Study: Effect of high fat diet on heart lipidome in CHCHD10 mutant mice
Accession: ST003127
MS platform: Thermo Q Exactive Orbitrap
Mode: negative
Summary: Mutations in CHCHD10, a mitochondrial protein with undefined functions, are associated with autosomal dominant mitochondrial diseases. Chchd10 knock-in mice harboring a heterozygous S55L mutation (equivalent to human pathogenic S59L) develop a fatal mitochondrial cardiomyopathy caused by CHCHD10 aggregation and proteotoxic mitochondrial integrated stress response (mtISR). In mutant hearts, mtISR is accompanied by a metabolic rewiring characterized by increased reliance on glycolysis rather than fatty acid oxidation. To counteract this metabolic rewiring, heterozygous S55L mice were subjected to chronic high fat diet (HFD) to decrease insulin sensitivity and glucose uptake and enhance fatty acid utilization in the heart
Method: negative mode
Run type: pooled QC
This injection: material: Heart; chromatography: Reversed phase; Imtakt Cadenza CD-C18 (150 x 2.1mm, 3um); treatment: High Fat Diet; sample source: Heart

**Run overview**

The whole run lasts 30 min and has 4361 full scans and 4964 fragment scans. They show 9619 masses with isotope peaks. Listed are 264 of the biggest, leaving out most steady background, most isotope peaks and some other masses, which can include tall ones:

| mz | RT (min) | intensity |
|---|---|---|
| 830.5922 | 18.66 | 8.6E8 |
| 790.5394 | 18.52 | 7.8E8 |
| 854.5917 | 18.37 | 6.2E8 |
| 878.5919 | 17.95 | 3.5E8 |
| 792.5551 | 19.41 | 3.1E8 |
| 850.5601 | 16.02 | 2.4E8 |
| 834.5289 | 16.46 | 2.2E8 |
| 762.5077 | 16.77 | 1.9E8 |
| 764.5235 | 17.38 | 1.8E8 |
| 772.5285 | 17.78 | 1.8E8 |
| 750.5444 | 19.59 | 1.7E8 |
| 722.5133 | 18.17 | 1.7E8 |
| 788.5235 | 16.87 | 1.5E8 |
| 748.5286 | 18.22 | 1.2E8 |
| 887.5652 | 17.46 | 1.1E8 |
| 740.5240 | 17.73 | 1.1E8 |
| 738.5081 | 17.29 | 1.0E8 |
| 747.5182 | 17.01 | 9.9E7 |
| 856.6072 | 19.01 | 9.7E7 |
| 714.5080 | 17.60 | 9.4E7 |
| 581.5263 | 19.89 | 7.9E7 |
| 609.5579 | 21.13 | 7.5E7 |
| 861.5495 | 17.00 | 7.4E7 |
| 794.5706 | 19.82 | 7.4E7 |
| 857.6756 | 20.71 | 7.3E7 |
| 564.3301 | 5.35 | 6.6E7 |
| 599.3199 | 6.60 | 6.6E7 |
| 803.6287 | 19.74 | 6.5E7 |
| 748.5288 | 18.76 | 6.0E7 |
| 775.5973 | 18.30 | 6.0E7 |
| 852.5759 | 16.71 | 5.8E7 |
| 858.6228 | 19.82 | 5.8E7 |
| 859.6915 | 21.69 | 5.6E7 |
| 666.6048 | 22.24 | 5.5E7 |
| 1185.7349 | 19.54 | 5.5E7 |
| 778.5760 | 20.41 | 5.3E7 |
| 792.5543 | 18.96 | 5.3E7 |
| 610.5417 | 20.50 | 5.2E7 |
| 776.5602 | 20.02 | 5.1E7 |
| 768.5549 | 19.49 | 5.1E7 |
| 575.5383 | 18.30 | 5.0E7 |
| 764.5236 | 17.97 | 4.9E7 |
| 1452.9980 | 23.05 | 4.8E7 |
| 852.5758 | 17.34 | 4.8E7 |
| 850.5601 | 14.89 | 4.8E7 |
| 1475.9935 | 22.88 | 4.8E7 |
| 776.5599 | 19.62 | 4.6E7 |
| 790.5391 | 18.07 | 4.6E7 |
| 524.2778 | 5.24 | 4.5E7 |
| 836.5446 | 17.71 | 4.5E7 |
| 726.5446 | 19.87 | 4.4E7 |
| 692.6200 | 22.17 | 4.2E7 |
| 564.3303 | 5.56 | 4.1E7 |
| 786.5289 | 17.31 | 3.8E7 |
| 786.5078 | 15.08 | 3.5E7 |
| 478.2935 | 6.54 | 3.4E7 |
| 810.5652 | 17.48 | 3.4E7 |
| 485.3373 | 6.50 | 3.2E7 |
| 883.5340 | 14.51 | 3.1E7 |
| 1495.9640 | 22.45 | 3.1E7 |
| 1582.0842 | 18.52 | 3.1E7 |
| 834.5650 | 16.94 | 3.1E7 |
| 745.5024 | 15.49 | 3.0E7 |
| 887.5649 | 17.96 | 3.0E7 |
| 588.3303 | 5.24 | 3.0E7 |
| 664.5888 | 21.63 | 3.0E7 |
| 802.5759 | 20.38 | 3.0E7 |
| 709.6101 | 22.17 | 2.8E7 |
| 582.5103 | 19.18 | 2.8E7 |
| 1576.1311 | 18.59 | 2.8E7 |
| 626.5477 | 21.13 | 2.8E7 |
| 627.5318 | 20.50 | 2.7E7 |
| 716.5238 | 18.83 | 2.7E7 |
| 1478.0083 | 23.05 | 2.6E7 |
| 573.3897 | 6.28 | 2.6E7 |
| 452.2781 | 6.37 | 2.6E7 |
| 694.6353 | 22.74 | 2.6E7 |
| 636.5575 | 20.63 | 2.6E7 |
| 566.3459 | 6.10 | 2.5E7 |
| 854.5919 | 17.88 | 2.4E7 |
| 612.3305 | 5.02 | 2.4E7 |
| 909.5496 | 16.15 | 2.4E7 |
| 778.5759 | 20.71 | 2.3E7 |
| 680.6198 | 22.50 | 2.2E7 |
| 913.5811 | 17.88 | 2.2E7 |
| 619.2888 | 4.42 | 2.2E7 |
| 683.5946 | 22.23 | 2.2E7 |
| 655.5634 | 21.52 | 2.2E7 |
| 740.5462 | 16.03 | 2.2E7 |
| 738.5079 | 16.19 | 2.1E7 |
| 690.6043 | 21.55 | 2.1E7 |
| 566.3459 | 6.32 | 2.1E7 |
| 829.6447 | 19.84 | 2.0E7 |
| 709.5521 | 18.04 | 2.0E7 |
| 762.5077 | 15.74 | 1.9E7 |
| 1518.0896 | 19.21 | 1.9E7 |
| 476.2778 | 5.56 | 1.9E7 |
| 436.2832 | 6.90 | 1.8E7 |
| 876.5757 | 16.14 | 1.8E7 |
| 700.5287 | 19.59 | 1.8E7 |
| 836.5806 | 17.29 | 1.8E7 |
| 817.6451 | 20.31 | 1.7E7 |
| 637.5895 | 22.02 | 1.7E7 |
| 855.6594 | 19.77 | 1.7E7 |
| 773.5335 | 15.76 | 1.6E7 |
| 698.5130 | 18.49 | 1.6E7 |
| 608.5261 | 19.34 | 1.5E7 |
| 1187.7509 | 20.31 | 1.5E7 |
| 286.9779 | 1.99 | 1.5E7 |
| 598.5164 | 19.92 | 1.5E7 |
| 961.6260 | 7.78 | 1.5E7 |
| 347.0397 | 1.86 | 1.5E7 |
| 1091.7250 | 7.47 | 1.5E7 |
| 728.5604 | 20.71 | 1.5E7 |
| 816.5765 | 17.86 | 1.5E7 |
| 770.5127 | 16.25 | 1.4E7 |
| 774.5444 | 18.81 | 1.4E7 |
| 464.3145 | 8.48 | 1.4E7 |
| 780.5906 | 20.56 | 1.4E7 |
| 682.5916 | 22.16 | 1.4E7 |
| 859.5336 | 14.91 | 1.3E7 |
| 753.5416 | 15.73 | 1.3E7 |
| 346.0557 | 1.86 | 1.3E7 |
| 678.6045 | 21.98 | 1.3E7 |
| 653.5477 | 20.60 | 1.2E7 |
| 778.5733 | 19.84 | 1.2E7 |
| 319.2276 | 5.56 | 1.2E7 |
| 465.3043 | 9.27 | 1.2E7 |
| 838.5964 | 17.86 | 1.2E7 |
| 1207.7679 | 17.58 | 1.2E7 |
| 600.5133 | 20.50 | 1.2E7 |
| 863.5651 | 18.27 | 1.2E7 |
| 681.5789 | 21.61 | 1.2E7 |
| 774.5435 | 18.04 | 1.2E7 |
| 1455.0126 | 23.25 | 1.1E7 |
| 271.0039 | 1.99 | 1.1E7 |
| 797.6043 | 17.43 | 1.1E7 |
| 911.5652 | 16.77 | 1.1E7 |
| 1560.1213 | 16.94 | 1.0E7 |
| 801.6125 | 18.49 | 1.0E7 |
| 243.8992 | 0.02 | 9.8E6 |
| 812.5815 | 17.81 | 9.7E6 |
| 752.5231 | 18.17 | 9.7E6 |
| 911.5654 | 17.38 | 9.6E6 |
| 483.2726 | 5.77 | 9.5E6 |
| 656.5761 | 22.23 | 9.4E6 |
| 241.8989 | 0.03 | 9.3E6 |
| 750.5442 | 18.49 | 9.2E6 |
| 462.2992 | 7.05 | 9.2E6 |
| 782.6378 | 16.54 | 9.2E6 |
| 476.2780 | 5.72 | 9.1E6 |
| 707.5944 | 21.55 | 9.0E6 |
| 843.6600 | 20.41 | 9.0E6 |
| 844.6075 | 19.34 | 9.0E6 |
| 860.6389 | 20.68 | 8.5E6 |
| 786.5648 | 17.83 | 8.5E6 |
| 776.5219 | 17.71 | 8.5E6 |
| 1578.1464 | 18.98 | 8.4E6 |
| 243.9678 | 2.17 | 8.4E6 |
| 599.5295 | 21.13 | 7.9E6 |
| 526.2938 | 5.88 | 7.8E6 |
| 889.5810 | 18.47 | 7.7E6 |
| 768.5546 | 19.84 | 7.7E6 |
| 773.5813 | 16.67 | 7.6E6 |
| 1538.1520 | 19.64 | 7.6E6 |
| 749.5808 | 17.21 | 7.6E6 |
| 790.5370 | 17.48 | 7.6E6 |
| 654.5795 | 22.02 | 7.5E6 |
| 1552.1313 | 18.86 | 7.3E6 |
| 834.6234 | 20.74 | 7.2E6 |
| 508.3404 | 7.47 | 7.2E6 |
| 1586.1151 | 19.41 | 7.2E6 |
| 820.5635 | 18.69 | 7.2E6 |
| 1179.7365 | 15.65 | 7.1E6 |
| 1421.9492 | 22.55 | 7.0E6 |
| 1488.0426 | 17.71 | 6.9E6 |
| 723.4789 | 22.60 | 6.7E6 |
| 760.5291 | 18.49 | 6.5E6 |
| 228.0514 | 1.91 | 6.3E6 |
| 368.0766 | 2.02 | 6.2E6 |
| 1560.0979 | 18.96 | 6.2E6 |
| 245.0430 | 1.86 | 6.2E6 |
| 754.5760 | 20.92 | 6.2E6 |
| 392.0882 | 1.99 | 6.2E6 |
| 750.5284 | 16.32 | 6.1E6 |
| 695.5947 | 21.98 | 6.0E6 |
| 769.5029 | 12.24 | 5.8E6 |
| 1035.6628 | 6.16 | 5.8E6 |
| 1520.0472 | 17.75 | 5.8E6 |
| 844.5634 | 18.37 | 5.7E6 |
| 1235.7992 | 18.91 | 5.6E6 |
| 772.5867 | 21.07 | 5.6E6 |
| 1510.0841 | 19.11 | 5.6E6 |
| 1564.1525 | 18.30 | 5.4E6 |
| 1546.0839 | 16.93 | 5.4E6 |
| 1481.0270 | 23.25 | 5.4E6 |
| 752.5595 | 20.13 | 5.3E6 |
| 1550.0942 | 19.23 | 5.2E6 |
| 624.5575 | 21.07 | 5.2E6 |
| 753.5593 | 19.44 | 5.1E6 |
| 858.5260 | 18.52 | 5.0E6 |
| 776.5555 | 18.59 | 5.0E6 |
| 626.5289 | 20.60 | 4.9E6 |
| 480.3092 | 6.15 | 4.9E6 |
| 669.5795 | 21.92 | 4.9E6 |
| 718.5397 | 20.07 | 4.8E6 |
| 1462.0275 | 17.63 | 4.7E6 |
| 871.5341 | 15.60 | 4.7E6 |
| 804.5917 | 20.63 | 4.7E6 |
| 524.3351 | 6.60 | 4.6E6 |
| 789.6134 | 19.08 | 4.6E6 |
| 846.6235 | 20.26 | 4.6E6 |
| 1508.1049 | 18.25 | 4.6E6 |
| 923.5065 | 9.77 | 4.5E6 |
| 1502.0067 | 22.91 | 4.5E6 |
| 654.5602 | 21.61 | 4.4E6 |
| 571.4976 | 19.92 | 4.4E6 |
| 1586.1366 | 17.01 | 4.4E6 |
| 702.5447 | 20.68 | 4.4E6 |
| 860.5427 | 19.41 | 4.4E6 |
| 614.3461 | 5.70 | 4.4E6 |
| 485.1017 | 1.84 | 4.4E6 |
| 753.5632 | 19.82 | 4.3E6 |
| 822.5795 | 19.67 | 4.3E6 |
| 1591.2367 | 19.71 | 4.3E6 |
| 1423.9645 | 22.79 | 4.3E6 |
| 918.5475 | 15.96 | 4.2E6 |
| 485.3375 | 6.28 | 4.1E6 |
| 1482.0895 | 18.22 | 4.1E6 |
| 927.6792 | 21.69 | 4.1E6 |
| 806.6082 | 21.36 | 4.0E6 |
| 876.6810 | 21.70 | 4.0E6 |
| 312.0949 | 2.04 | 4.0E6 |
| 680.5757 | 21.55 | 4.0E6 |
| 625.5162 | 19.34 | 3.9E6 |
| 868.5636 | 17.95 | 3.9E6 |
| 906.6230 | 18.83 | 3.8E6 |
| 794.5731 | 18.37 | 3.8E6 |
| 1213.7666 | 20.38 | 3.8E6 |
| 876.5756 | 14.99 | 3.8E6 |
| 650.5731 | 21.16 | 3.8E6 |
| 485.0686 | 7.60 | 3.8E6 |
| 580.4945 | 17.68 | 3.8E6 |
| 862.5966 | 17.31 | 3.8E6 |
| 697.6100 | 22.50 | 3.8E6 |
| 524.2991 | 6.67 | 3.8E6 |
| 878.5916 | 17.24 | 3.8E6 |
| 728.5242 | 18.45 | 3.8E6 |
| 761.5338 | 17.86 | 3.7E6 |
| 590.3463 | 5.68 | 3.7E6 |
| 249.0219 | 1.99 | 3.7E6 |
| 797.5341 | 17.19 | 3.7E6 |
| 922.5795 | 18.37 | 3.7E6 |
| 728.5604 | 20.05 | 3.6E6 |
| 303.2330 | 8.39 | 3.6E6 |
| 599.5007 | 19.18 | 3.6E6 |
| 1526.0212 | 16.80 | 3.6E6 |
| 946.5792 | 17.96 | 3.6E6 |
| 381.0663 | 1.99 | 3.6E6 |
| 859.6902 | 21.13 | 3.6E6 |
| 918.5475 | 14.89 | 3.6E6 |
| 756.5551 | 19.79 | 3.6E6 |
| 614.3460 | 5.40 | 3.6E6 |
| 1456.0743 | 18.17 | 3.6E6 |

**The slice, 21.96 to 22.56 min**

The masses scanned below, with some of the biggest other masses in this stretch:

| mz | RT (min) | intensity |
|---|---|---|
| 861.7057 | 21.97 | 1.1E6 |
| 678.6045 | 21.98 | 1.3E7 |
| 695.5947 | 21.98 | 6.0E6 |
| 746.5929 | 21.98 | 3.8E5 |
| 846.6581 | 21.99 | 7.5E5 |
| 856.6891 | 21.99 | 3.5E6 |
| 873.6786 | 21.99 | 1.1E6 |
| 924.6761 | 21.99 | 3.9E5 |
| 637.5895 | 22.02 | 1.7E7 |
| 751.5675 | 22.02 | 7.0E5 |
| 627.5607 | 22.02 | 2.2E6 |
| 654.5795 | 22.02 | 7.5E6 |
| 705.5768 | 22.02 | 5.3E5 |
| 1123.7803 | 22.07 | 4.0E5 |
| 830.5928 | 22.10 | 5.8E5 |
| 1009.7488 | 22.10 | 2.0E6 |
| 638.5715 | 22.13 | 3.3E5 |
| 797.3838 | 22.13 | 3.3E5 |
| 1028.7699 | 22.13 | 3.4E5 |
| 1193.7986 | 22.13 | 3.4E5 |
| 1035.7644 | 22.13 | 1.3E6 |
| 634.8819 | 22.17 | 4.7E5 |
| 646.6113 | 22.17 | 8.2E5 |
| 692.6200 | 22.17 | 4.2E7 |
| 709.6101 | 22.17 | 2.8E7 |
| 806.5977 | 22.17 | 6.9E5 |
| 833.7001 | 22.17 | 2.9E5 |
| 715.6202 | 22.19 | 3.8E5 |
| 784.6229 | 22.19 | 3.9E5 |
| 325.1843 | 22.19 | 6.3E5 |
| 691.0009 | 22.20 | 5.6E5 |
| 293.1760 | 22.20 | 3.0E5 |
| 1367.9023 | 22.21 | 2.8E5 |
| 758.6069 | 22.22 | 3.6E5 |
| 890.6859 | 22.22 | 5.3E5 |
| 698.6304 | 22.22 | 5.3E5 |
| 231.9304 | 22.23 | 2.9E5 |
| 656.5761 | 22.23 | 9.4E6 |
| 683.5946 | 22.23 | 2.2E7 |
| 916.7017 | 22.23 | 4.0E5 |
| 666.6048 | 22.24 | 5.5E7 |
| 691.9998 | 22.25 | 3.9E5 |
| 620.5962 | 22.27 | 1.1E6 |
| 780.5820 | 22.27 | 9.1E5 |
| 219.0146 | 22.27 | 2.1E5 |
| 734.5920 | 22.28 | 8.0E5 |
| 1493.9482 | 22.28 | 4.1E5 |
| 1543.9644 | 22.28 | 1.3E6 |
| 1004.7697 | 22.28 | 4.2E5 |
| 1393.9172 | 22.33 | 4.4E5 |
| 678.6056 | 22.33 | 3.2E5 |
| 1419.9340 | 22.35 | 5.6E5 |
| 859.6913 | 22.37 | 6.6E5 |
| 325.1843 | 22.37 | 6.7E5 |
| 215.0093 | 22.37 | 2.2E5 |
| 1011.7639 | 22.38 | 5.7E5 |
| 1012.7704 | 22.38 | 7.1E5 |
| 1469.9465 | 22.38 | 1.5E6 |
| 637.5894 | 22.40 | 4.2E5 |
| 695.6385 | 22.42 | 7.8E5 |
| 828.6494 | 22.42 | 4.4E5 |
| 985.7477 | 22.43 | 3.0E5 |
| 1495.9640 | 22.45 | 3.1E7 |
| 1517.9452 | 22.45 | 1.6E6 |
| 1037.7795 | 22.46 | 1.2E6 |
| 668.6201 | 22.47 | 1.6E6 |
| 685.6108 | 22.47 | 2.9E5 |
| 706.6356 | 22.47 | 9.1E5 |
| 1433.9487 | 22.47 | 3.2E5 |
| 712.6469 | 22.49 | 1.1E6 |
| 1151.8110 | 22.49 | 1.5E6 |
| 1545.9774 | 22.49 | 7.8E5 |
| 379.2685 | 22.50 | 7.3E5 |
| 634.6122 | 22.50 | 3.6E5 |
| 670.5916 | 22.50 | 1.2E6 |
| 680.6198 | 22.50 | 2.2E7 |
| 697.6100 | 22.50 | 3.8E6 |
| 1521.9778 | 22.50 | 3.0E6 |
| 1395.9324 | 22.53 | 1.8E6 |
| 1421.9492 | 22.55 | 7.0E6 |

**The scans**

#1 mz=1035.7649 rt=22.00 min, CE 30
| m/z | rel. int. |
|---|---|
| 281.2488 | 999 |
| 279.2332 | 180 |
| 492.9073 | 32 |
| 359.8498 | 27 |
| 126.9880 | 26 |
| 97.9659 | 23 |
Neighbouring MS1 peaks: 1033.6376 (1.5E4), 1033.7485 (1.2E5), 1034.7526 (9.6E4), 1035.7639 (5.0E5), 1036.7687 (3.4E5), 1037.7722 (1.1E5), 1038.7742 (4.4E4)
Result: C60H108O11P-; most likely C60H109O11P as [M-H]-. No structure assigned. This scan alone may not settle the call.
Ranked candidates for C60H109O11P [M-H]-: 0.16 CCCCCC=CCC=CCCCCCCCC(=O)OC(COC(=O)CCCCCCCC=CCCCCCCCC)COP(=O)(O)OCC(CO)OC(=O)CCCCCCCC=CCCCCCCCC; 0.08 CCCCCC=CCC=CCCCCCCCC(=O)OCC(COP(=O)(O)OCC(CO)OC(=O)CCCCCCCC=CCCCCCCCC)OC(=O)CCCCCCCC=CCCCCCCCC; 0.03 CCCC=CCC=CCCCCCCCC(=O)OC(CO)COP(=O)(O)OCC(COC(=O)CCCCCCCC=CCCCCCCCC)OC(=O)CCCCCCCCCC=CCCCCCCCC; 0.73 none of these
Fragment ions: 279.2332 C18H31O2-; 281.2488 C18H33O2-

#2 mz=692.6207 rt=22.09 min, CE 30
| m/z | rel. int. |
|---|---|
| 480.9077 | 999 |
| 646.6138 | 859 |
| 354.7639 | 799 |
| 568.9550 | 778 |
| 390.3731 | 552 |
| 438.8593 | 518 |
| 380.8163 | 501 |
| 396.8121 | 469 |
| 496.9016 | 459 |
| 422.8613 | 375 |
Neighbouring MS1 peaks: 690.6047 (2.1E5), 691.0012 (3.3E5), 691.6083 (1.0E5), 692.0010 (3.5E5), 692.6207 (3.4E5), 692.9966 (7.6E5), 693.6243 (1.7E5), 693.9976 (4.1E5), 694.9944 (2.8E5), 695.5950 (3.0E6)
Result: Ion formula C43H82NO5-; adduct and structure open. Much of the strong signal is not assigned to this ion. The spectrum may be mixed.

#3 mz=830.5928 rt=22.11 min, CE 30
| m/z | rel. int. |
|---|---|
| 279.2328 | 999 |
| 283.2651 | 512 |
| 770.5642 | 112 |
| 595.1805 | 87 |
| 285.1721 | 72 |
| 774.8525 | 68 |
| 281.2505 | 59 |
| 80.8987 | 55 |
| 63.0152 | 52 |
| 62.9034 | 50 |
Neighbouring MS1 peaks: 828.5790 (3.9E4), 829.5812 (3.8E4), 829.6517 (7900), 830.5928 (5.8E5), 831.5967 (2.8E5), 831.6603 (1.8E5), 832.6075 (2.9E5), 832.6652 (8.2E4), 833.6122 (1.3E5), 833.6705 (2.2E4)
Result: C45H85NO10P-; most likely C44H84NO8P as [M+HCOO]-. No structure assigned. Likely class: Glycerophospholipids.
Fragment ions: 279.2328 C18H31O2-; 283.2651 C18H35O2-

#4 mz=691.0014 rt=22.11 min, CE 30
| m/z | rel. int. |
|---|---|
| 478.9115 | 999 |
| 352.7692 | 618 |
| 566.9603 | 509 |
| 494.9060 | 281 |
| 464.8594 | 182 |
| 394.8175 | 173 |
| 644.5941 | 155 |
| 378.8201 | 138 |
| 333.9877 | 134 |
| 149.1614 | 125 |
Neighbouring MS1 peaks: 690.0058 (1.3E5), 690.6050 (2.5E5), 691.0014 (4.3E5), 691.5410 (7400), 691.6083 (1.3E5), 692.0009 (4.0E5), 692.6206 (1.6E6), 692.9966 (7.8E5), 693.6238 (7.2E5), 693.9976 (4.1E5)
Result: Likely inorganic or metal-containing ion.

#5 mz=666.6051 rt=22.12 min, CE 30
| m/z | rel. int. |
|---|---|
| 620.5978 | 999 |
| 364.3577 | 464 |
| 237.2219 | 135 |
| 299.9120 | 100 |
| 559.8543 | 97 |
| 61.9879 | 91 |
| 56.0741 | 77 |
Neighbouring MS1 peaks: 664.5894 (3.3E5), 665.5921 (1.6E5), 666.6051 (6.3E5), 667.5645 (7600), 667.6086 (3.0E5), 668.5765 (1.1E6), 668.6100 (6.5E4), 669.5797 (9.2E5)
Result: Ion formula C41H80NO5-; adduct and structure open. Likely class: Sphingolipids.
Fragment ions: 237.2219 C16H29O-; 364.3577 C24H46NO-; 620.5978 C40H78NO3- (CH2O2 lost)

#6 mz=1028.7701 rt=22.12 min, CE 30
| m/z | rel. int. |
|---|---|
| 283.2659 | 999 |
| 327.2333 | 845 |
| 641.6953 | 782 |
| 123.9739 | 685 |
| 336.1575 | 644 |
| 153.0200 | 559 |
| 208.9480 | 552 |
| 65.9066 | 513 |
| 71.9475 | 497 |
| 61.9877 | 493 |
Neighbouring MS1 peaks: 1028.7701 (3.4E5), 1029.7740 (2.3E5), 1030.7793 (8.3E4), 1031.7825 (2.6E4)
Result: Ion formula probably C61H107NO9P-. This scan alone may not settle the call.

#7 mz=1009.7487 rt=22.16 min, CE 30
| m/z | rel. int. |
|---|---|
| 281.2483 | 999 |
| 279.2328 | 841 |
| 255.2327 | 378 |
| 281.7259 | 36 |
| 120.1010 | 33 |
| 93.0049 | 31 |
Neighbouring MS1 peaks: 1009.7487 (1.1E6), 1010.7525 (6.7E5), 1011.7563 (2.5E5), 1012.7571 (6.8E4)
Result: C58H106O11P-; most likely C58H107O11P as [M-H]-. No structure assigned. Likely class: Glycerophospholipids.
Fragment ions: 255.2327 C16H31O2-; 279.2328 C18H31O2-; 281.2483 C18H33O2-

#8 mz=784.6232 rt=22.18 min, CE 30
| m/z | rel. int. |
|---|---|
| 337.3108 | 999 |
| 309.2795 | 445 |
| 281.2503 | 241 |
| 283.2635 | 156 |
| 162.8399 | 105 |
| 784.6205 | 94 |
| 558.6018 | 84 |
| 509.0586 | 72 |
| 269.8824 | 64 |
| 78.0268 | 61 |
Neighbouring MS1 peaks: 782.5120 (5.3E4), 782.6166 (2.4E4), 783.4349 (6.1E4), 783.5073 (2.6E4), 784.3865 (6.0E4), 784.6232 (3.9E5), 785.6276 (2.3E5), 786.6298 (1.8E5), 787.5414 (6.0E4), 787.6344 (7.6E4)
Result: C45H87NO7P-; most likely C45H88NO7P as [M-H]-. No structure assigned. Likely class: Glycerophospholipids.
Fragment ions: 283.2635 C18H35O2-; 309.2795 C20H37O2-; 337.3108 C22H41O2-; 784.6205 precursor

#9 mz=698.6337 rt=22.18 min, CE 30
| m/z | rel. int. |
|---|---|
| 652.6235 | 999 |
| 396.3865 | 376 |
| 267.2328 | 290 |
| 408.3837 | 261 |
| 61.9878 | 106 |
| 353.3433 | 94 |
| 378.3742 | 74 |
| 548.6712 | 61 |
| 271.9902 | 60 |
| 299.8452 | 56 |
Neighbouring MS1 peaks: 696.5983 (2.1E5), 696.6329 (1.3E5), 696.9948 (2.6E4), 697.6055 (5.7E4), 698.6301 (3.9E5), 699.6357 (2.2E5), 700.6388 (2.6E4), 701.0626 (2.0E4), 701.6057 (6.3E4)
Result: Ion formula C42H84NO6-; adduct and structure open. Likely class: Sphingolipids.
Fragment ions: 267.2328 C17H31O2-; 353.3433 C23H45O2-; 378.3742 C25H48NO-; 408.3837 C26H50NO2-; 652.6235 C41H82NO4- (CH2O2 lost)

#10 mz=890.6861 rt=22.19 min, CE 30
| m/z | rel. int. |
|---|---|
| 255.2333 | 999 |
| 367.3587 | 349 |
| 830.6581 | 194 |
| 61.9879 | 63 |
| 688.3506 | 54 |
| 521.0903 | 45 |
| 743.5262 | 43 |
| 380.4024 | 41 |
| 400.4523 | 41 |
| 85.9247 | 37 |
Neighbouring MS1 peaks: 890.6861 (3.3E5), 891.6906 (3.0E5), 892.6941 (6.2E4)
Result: C49H97NO10P-; most likely C48H96NO8P as [M+HCOO]-. No structure assigned. Likely class: Glycerophospholipids. This scan alone may not settle the call.
Fragment ions: 255.2333 C16H31O2-; 367.3587 C24H47O2-

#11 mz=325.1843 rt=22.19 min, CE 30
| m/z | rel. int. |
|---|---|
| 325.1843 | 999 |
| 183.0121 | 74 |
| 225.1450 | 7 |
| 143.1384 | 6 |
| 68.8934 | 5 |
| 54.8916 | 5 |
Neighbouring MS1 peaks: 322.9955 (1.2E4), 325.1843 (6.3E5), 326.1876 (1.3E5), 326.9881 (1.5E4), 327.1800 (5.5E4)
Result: C18H29O3S-; most likely C18H30O3S as [M-H]-. No structure assigned. Likely class: Benzene and substituted derivatives.
Fragment ions: 183.0121 C8H7O3S-; 325.1843 precursor

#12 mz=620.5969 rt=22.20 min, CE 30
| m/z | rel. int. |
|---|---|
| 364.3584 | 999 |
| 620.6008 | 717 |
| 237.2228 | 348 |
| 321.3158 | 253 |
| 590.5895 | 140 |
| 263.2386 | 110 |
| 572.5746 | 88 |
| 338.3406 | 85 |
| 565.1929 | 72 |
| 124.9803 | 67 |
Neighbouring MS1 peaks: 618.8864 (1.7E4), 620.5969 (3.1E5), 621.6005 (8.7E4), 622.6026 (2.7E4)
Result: Appears at about the same time as scan 5, which has this ion among its fragments, so it may be a piece broken off in the ion source. Without that clue: Tentative: Cer 40:1;O2 (C40H79NO3, [M-H]-). Belongs to ceramide.
Fragment ions: 237.2228 C16H29O-; 263.2386 C18H31O-; 321.3158 C22H41O-; 364.3584 C24H46NO-; 590.5895 C39H76NO2- (CH2O lost); 620.6008 precursor

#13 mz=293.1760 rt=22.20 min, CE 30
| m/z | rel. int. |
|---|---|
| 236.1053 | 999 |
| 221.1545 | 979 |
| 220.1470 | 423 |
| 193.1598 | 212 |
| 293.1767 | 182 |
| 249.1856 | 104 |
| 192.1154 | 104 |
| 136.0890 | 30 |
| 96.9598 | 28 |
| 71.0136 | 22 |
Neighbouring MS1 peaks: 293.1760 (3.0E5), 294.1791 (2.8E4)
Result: [M-H]- of C17H26O4; probably CC(C)(C)C1=CC(O)(CCC(=O)O)C=C(C(C)(C)C)C1=O or a near isomer. Likely class: Prenol lipids.
Ranked candidates for C17H26O4 [M-H]-: 0.46 CC(C)(C)C1=CC(O)(CCC(=O)O)C=C(C(C)(C)C)C1=O; 0.54 none of these
Fragment ions: 192.1154 C12H16O2-•; 193.1598 C13H21O-; 220.1470 C14H20O2-•; 221.1545 C14H21O2- (C3H4O2 lost); 236.1053 C13H16O4-•; 249.1856 C16H25O2- (CO2 lost); 293.1767 precursor

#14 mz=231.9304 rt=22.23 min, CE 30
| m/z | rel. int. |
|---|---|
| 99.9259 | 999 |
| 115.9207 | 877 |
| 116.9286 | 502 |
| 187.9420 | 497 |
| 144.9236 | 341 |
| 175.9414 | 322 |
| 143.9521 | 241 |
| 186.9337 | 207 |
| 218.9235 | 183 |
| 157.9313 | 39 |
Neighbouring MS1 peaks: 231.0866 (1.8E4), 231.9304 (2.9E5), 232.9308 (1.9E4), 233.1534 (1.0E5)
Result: Likely inorganic or metal-containing ion.

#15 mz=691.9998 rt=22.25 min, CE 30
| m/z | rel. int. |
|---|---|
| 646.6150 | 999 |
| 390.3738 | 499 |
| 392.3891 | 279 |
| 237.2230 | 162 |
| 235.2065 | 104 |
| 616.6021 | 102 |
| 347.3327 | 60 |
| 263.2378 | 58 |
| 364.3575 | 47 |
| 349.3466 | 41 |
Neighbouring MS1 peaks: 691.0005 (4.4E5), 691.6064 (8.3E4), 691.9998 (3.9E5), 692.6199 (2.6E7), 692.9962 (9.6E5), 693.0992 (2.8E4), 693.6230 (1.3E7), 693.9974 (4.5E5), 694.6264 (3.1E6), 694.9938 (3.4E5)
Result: Likely inorganic or metal-containing ion. This scan alone may not settle the call. The spectrum may be mixed.

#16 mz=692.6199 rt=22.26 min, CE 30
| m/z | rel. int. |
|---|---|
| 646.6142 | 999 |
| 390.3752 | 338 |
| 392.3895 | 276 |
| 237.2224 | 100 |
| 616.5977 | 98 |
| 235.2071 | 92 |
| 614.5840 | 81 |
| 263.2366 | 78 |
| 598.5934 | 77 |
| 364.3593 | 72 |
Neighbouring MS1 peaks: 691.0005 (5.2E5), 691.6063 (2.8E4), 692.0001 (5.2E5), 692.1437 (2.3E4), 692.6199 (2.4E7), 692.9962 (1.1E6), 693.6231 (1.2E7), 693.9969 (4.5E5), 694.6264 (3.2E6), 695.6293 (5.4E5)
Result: Ion formula C43H82NO5-; adduct and structure open.
Fragment ions: 235.2071 C16H27O-; 237.2224 C16H29O-; 364.3593 C24H46NO-; 390.3752 C26H48NO-; 392.3895 C26H50NO-; 598.5934 C41H76NO- (C2H6O4 lost); 646.6142 C42H80NO3- (CH2O2 lost)

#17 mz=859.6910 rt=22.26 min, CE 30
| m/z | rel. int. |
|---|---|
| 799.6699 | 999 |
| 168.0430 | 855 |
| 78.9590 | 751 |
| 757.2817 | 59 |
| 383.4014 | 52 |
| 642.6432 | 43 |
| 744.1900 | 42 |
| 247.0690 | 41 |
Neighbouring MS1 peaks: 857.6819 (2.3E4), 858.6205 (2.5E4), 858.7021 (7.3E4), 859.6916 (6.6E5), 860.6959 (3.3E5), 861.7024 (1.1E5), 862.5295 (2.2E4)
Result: Fragments are those of a sphingomyelin. Mass fits SM 42:1;O2, C47H95N2O6P, as [M+HCOO]-.
Fragment ions: 78.9590 O3P-; 168.0430 C4H11NO4P-; 383.4014 C24H51N2O-; 799.6699 C46H92N2O6P- (C2H4O2 lost)

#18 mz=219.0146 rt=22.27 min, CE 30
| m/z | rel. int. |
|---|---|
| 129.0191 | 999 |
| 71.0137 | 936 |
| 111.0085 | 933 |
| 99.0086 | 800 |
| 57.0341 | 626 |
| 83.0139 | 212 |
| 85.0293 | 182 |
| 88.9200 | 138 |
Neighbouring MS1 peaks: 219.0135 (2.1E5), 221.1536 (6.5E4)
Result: Ion formula C7H7O8-; adduct and structure open.
Fragment ions: 57.0341 C3H5O-; 71.0137 C3H3O2-; 83.0139 C4H3O2-; 85.0293 C4H5O2-; 99.0086 C4H3O3-; 111.0085 C5H3O3-; 129.0191 C5H5O4- (C2H2O4 lost)

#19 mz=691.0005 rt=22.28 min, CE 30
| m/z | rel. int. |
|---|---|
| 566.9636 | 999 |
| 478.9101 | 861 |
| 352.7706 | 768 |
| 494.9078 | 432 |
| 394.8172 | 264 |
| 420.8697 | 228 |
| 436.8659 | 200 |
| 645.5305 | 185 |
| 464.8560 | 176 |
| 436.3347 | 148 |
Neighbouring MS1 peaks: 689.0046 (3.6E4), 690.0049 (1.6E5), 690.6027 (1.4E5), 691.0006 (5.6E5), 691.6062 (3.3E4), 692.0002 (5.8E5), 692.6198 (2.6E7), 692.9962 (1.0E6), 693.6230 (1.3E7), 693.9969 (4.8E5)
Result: Likely inorganic or metal-containing ion.

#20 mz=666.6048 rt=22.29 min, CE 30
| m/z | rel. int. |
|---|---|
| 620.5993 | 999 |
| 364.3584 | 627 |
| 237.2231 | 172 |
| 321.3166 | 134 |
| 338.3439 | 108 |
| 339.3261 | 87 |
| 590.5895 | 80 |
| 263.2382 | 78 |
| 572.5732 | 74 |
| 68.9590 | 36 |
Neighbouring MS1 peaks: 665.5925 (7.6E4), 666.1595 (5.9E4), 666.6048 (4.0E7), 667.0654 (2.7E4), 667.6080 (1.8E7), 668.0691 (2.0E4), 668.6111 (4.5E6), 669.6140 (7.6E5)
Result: Ion formula C41H80NO5-; adduct and structure open. Likely class: Sphingolipids.
Fragment ions: 237.2231 C16H29O-; 263.2382 C18H31O-; 321.3166 C22H41O-; 338.3439 C22H44NO-; 339.3261 C22H43O2-; 364.3584 C24H46NO-; 590.5895 C39H76NO2- (C2H4O3 lost); 620.5993 C40H78NO3- (CH2O2 lost)

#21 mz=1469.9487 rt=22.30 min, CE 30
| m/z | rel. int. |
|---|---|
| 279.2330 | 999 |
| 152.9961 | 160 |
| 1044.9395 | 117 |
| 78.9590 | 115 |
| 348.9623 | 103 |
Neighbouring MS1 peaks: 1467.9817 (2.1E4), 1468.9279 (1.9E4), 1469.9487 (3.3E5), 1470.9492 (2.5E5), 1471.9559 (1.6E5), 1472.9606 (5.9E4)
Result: Likely the lipid CL 74:11 (C83H140O17P2, [M-H]-).
Fragment ions: 78.9590 O3P-; 152.9961 C3H6O5P-; 279.2330 C18H31O2-

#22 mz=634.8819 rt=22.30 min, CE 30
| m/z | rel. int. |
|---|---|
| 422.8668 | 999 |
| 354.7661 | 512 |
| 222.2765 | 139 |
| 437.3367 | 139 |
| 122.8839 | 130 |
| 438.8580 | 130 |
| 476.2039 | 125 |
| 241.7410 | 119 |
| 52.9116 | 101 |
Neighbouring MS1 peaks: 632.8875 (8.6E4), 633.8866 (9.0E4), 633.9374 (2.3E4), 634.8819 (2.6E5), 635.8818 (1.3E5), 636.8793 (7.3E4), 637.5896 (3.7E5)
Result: Likely inorganic or metal-containing ion.

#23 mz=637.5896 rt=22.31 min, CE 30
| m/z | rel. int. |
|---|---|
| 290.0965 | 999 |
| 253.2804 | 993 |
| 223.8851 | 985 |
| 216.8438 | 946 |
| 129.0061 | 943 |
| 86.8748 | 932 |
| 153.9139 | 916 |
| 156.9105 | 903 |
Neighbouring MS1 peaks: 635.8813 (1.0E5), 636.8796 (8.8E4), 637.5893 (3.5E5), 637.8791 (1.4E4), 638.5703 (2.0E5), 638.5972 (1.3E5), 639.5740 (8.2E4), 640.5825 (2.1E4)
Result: Ion formula C39H77N2O4-; adduct and structure open. This scan alone may not settle the call. Much of the strong signal is not assigned to this ion.

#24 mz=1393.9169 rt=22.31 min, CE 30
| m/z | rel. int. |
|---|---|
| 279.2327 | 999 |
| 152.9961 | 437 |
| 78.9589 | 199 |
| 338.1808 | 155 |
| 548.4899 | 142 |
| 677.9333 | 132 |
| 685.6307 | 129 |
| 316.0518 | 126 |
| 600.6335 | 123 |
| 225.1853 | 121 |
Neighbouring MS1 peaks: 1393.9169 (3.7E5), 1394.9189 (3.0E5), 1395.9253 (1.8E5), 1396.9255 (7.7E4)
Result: Ion formula probably C77H135O17P2-.
Fragment ions: 78.9589 O3P-; 152.9961 C3H6O5P-; 225.1853 C14H25O2-; 279.2327 C18H31O2-

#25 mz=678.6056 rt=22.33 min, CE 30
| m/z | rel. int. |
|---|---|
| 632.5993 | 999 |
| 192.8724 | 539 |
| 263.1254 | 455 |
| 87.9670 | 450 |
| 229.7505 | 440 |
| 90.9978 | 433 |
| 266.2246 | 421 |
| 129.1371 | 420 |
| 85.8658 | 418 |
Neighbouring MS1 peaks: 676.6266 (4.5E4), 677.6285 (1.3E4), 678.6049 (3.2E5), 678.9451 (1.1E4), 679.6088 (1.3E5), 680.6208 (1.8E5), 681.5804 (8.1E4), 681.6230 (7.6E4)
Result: Ion formula C42H80NO5-; adduct and structure open. This scan alone may not settle the call. Much of the strong signal is not assigned to this ion.

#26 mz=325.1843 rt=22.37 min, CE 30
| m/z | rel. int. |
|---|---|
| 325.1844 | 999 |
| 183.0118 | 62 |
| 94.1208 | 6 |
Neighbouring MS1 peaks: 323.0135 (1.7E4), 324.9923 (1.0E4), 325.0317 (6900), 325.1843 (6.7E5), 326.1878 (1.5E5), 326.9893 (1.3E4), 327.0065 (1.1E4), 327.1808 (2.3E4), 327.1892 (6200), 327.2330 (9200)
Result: C18H29O3S-; most likely C18H30O3S as [M-H]-. No structure assigned. Likely class: Benzene and substituted derivatives. This scan alone may not settle the call.
Ranked candidates for C18H30O3S [M-H]-: 0.28 Dodecylbenzenesulfonic acid, CCCCCCCCCCCCc1ccc(S(=O)(=O)O)cc1; 0.13 4-dodecan-3-ylbenzenesulfonic acid, CCCCCCCCCC(CC)c1ccc(S(=O)(=O)O)cc1; 0.05 2-dodecylbenzenesulfonic acid, CCCCCCCCCCCCc1ccccc1S(=O)(=O)O; 0.54 none of these
Fragment ions: 183.0118 C8H7O3S-; 325.1844 precursor

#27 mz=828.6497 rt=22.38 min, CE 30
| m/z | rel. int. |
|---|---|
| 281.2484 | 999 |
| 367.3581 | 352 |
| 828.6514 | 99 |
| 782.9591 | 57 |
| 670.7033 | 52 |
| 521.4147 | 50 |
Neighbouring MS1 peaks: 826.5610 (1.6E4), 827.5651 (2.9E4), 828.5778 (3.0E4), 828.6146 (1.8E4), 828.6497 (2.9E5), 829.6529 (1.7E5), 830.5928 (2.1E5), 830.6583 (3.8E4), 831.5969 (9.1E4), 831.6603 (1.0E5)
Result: C47H91NO8P-; most likely C47H92NO8P as [M-H]-. No structure assigned. Likely class: Glycerophospholipids.
Fragment ions: 281.2484 C18H33O2-; 367.3581 C24H47O2-; 828.6514 precursor

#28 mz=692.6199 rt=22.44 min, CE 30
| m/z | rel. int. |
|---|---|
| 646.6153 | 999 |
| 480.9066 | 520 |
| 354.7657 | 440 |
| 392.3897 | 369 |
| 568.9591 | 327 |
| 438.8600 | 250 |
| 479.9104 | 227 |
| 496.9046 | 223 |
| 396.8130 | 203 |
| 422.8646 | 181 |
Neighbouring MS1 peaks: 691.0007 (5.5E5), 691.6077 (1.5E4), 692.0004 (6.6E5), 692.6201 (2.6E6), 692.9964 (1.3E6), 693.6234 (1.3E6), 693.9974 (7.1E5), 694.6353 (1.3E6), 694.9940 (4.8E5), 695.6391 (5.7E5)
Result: Ion formula C43H82NO5-; adduct and structure open. Much of the strong signal is not assigned to this ion.

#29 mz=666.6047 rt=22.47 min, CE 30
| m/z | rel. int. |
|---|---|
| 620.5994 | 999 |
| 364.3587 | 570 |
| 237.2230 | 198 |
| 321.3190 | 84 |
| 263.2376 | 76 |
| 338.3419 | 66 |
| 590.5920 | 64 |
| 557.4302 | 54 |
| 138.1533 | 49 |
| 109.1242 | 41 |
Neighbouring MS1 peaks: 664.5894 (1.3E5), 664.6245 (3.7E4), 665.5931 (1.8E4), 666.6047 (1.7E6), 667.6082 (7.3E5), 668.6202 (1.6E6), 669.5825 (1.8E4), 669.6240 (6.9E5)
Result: Ion formula C41H80NO5-; adduct and structure open. Likely class: Sphingolipids.
Fragment ions: 237.2230 C16H29O-; 263.2376 C18H31O-; 338.3419 C22H44NO-; 364.3587 C24H46NO-; 620.5994 C40H78NO3- (CH2O2 lost)

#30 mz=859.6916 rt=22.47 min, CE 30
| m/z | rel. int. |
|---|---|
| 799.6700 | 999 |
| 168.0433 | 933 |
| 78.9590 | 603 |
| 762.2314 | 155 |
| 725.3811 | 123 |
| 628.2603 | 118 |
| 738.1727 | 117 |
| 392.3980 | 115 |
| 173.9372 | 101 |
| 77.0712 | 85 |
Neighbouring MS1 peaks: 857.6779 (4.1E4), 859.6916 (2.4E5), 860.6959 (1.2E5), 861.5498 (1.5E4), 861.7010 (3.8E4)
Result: SM 42:1;O2, C47H95N2O6P, [M+HCOO]-; sphingomyelin by its class-specific fragments. Only the total of carbons and double bonds is known.
Fragment ions: 77.0712 C2H9N2O-; 78.9590 O3P-; 168.0433 C4H11NO4P-; 799.6700 C46H92N2O6P- (C2H4O2 lost)

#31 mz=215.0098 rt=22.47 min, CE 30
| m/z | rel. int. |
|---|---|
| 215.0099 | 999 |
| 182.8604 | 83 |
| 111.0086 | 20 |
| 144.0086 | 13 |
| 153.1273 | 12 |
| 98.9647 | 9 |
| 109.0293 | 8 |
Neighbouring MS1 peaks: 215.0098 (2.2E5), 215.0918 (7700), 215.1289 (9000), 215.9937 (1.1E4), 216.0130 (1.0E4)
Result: Likely inorganic or metal-containing ion.

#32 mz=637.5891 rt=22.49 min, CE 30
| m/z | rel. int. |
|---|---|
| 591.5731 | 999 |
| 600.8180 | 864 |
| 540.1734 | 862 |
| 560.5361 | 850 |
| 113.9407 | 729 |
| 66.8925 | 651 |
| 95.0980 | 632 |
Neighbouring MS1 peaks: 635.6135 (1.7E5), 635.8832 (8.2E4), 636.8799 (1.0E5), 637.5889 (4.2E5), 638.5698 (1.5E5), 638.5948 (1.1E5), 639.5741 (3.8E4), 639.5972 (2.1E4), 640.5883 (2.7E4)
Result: Ion formula C39H77N2O4-; adduct and structure open. This scan alone may not settle the call. Much of the strong signal is not assigned to this ion.

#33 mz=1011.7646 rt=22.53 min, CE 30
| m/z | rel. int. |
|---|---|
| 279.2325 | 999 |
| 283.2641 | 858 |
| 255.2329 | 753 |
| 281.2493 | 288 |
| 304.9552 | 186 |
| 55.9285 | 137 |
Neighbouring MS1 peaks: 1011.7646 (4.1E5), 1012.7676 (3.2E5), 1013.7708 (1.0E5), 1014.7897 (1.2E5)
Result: C58H108O11P-; most likely C58H109O11P as [M-H]-. No structure assigned. Likely class: Glycerophospholipids.
Fragment ions: 255.2329 C16H31O2-; 279.2325 C18H31O2-; 281.2493 C18H33O2-; 283.2641 C18H35O2-

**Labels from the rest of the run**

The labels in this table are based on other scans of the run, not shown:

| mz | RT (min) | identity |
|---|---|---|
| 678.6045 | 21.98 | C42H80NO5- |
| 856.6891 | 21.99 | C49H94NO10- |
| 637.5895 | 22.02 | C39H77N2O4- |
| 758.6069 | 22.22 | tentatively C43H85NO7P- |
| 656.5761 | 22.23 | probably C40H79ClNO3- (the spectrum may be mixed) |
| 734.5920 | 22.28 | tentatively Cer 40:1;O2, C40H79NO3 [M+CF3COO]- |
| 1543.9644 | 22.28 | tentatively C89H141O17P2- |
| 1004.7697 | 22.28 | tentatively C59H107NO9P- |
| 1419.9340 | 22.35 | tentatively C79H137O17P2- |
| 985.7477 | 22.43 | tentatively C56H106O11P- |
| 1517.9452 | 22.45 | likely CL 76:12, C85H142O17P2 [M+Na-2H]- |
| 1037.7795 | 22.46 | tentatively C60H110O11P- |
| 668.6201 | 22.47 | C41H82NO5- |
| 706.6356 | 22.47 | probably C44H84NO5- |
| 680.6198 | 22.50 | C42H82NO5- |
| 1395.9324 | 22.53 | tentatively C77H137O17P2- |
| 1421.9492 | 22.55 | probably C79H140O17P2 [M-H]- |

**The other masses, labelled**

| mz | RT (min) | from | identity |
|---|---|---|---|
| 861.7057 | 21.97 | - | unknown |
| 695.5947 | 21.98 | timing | probably [M+NO3]- of the molecule that gives 678.6045 (C41H79NO3) |
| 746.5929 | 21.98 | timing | probably [M+HCOO+HCOONa]- of the molecule that gives 678.6045 (C41H79NO3) |
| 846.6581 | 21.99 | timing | probably [M+Cl]- of the molecule that gives 856.6891 (C48H93NO8) |
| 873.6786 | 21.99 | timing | probably [M+NO3]- of the molecule that gives 856.6891 (C48H93NO8) |
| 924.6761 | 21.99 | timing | probably [M+HCOO+HCOONa]- of the molecule that gives 856.6891 (C48H93NO8) |
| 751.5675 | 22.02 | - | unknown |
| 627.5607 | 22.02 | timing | probably [M+Cl]- of the molecule that gives 637.5895 (C38H76N2O2) |
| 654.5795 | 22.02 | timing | probably [M+NO3]- of the molecule that gives 637.5895 (C38H76N2O2) |
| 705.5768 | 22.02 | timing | probably [M+HCOO+HCOONa]- of the molecule that gives 637.5895 (C38H76N2O2) |
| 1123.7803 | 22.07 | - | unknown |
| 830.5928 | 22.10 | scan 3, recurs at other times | probably C44H84NO8P [M+HCOO]- (perhaps background, or a peak's tail) |
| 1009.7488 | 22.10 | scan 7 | probably C58H107O11P [M-H]- |
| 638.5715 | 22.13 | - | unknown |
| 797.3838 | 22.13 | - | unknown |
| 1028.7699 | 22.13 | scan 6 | tentatively C61H107NO9P- |
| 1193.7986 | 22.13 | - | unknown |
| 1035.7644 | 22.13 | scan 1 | probably C60H109O11P [M-H]- |
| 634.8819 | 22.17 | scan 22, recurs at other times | probably an inorganic or metal-containing ion (perhaps background, or a peak's tail) |
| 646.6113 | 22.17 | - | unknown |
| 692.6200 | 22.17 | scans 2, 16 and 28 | probably C43H82NO5- (the spectrum may be mixed) |
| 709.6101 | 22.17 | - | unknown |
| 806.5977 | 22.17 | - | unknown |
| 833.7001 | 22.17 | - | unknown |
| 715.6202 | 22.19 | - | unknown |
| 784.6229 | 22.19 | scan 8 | probably C45H88NO7P [M-H]- |
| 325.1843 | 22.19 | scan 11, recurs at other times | probably C18H30O3S [M-H]- (perhaps background, or a peak's tail) |
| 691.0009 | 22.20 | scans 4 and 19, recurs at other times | probably an inorganic or metal-containing ion (perhaps background, or a peak's tail) |
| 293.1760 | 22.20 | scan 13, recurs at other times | likely CC(C)(C)C1=CC(O)(CCC(=O)O)C=C(C(C)(C)C)C1=O or an isomer, C17H26O4 [M-H]-, usually a lab contaminant (perhaps background, or a peak's tail) |
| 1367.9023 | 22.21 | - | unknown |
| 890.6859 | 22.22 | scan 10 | probably C48H96NO8P [M+HCOO]- |
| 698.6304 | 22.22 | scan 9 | C42H84NO6- |
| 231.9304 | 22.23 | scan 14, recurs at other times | probably an inorganic or metal-containing ion (perhaps background, or a peak's tail) |
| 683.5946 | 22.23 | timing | probably [M+NO3]- of the molecule that gives 656.5761 (C40H79NO3) |
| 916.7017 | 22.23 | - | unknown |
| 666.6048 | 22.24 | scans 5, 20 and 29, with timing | probably [M+HCOO]- of the molecule that gives 734.5920 (tentatively Cer 40:1;O2) |
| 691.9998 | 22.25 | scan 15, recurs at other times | probably an inorganic or metal-containing ion (perhaps background, or a peak's tail) |
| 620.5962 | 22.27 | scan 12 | tentatively Cer 40:1;O2 or an isomer, C40H79NO3 [M-H]- |
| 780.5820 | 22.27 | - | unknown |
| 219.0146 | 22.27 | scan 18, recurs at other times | C7H7O8- (perhaps background, or a peak's tail) |
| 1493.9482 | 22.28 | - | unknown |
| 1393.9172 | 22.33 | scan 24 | tentatively C77H135O17P2- |
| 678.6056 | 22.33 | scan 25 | probably C42H80NO5- (the spectrum may be mixed) |
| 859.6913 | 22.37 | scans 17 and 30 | SM 42:1;O2, C47H95N2O6P [M+HCOO]- |
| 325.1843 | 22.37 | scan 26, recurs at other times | probably C18H30O3S [M-H]- (perhaps background, or a peak's tail) |
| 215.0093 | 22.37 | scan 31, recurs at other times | probably an inorganic or metal-containing ion (perhaps background, or a peak's tail) |
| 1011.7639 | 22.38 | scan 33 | probably C58H109O11P [M-H]- |
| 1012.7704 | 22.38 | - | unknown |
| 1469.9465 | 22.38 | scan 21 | likely CL 74:11, C83H140O17P2 [M-H]- |
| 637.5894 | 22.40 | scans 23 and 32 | probably C39H77N2O4- (the spectrum may be mixed) |
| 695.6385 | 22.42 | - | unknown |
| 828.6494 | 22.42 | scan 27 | probably C47H92NO8P [M-H]- |
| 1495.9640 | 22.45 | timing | probably [M-H]- of the molecule that gives 1517.9452 (likely CL 76:12) |
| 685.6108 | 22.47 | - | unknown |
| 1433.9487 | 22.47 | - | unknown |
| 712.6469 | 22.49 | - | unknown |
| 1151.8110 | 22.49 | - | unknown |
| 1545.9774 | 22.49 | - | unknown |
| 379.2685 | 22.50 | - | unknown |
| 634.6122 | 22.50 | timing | probably [M-H]- of the molecule that gives 680.6198 (C41H81NO3) |
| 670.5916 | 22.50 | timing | probably [M+Cl]- of the molecule that gives 680.6198 (C41H81NO3) |
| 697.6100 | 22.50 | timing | probably [M+NO3]- of the molecule that gives 680.6198 (C41H81NO3) |
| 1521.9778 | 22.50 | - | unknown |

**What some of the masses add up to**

- At 21.98 min, 3 masses probably come from one molecule, C41H79NO3: 678.6045 [M+HCOO]-, 695.5947 [M+NO3]- and 746.5929 [M+HCOO+HCOONa]-.
- At 21.99 min, 4 masses probably come from one molecule, C48H93NO8: 856.6891 [M+HCOO]-, 846.6581 [M+Cl]-, 873.6786 [M+NO3]- and 924.6761 [M+HCOO+HCOONa]-.
- At 22.02 min, 4 masses probably come from one molecule, C38H76N2O2: 637.5895 [M+HCOO]-, 627.5607 [M+Cl]-, 654.5795 [M+NO3]- and 705.5768 [M+HCOO+HCOONa]-.
- At 22.23 min, 2 masses probably come from one molecule, C40H79NO3: 656.5761 [M+Cl]- and 683.5946 [M+NO3]-.
- At 22.28 min, 2 masses probably come from one molecule, tentatively Cer 40:1;O2 (C40H79NO3): 734.5920 [M+CF3COO]- and 666.6048 [M+HCOO]-.
- At 22.45 min, 2 masses probably come from one molecule, likely CL 76:12 (C85H142O17P2): 1517.9452 [M+Na-2H]- and 1495.9640 [M-H]-.
- At 22.50 min, 4 masses probably come from one molecule, C41H81NO3: 680.6198 [M+HCOO]-, 634.6122 [M-H]-, 670.5916 [M+Cl]- and 697.6100 [M+NO3]-.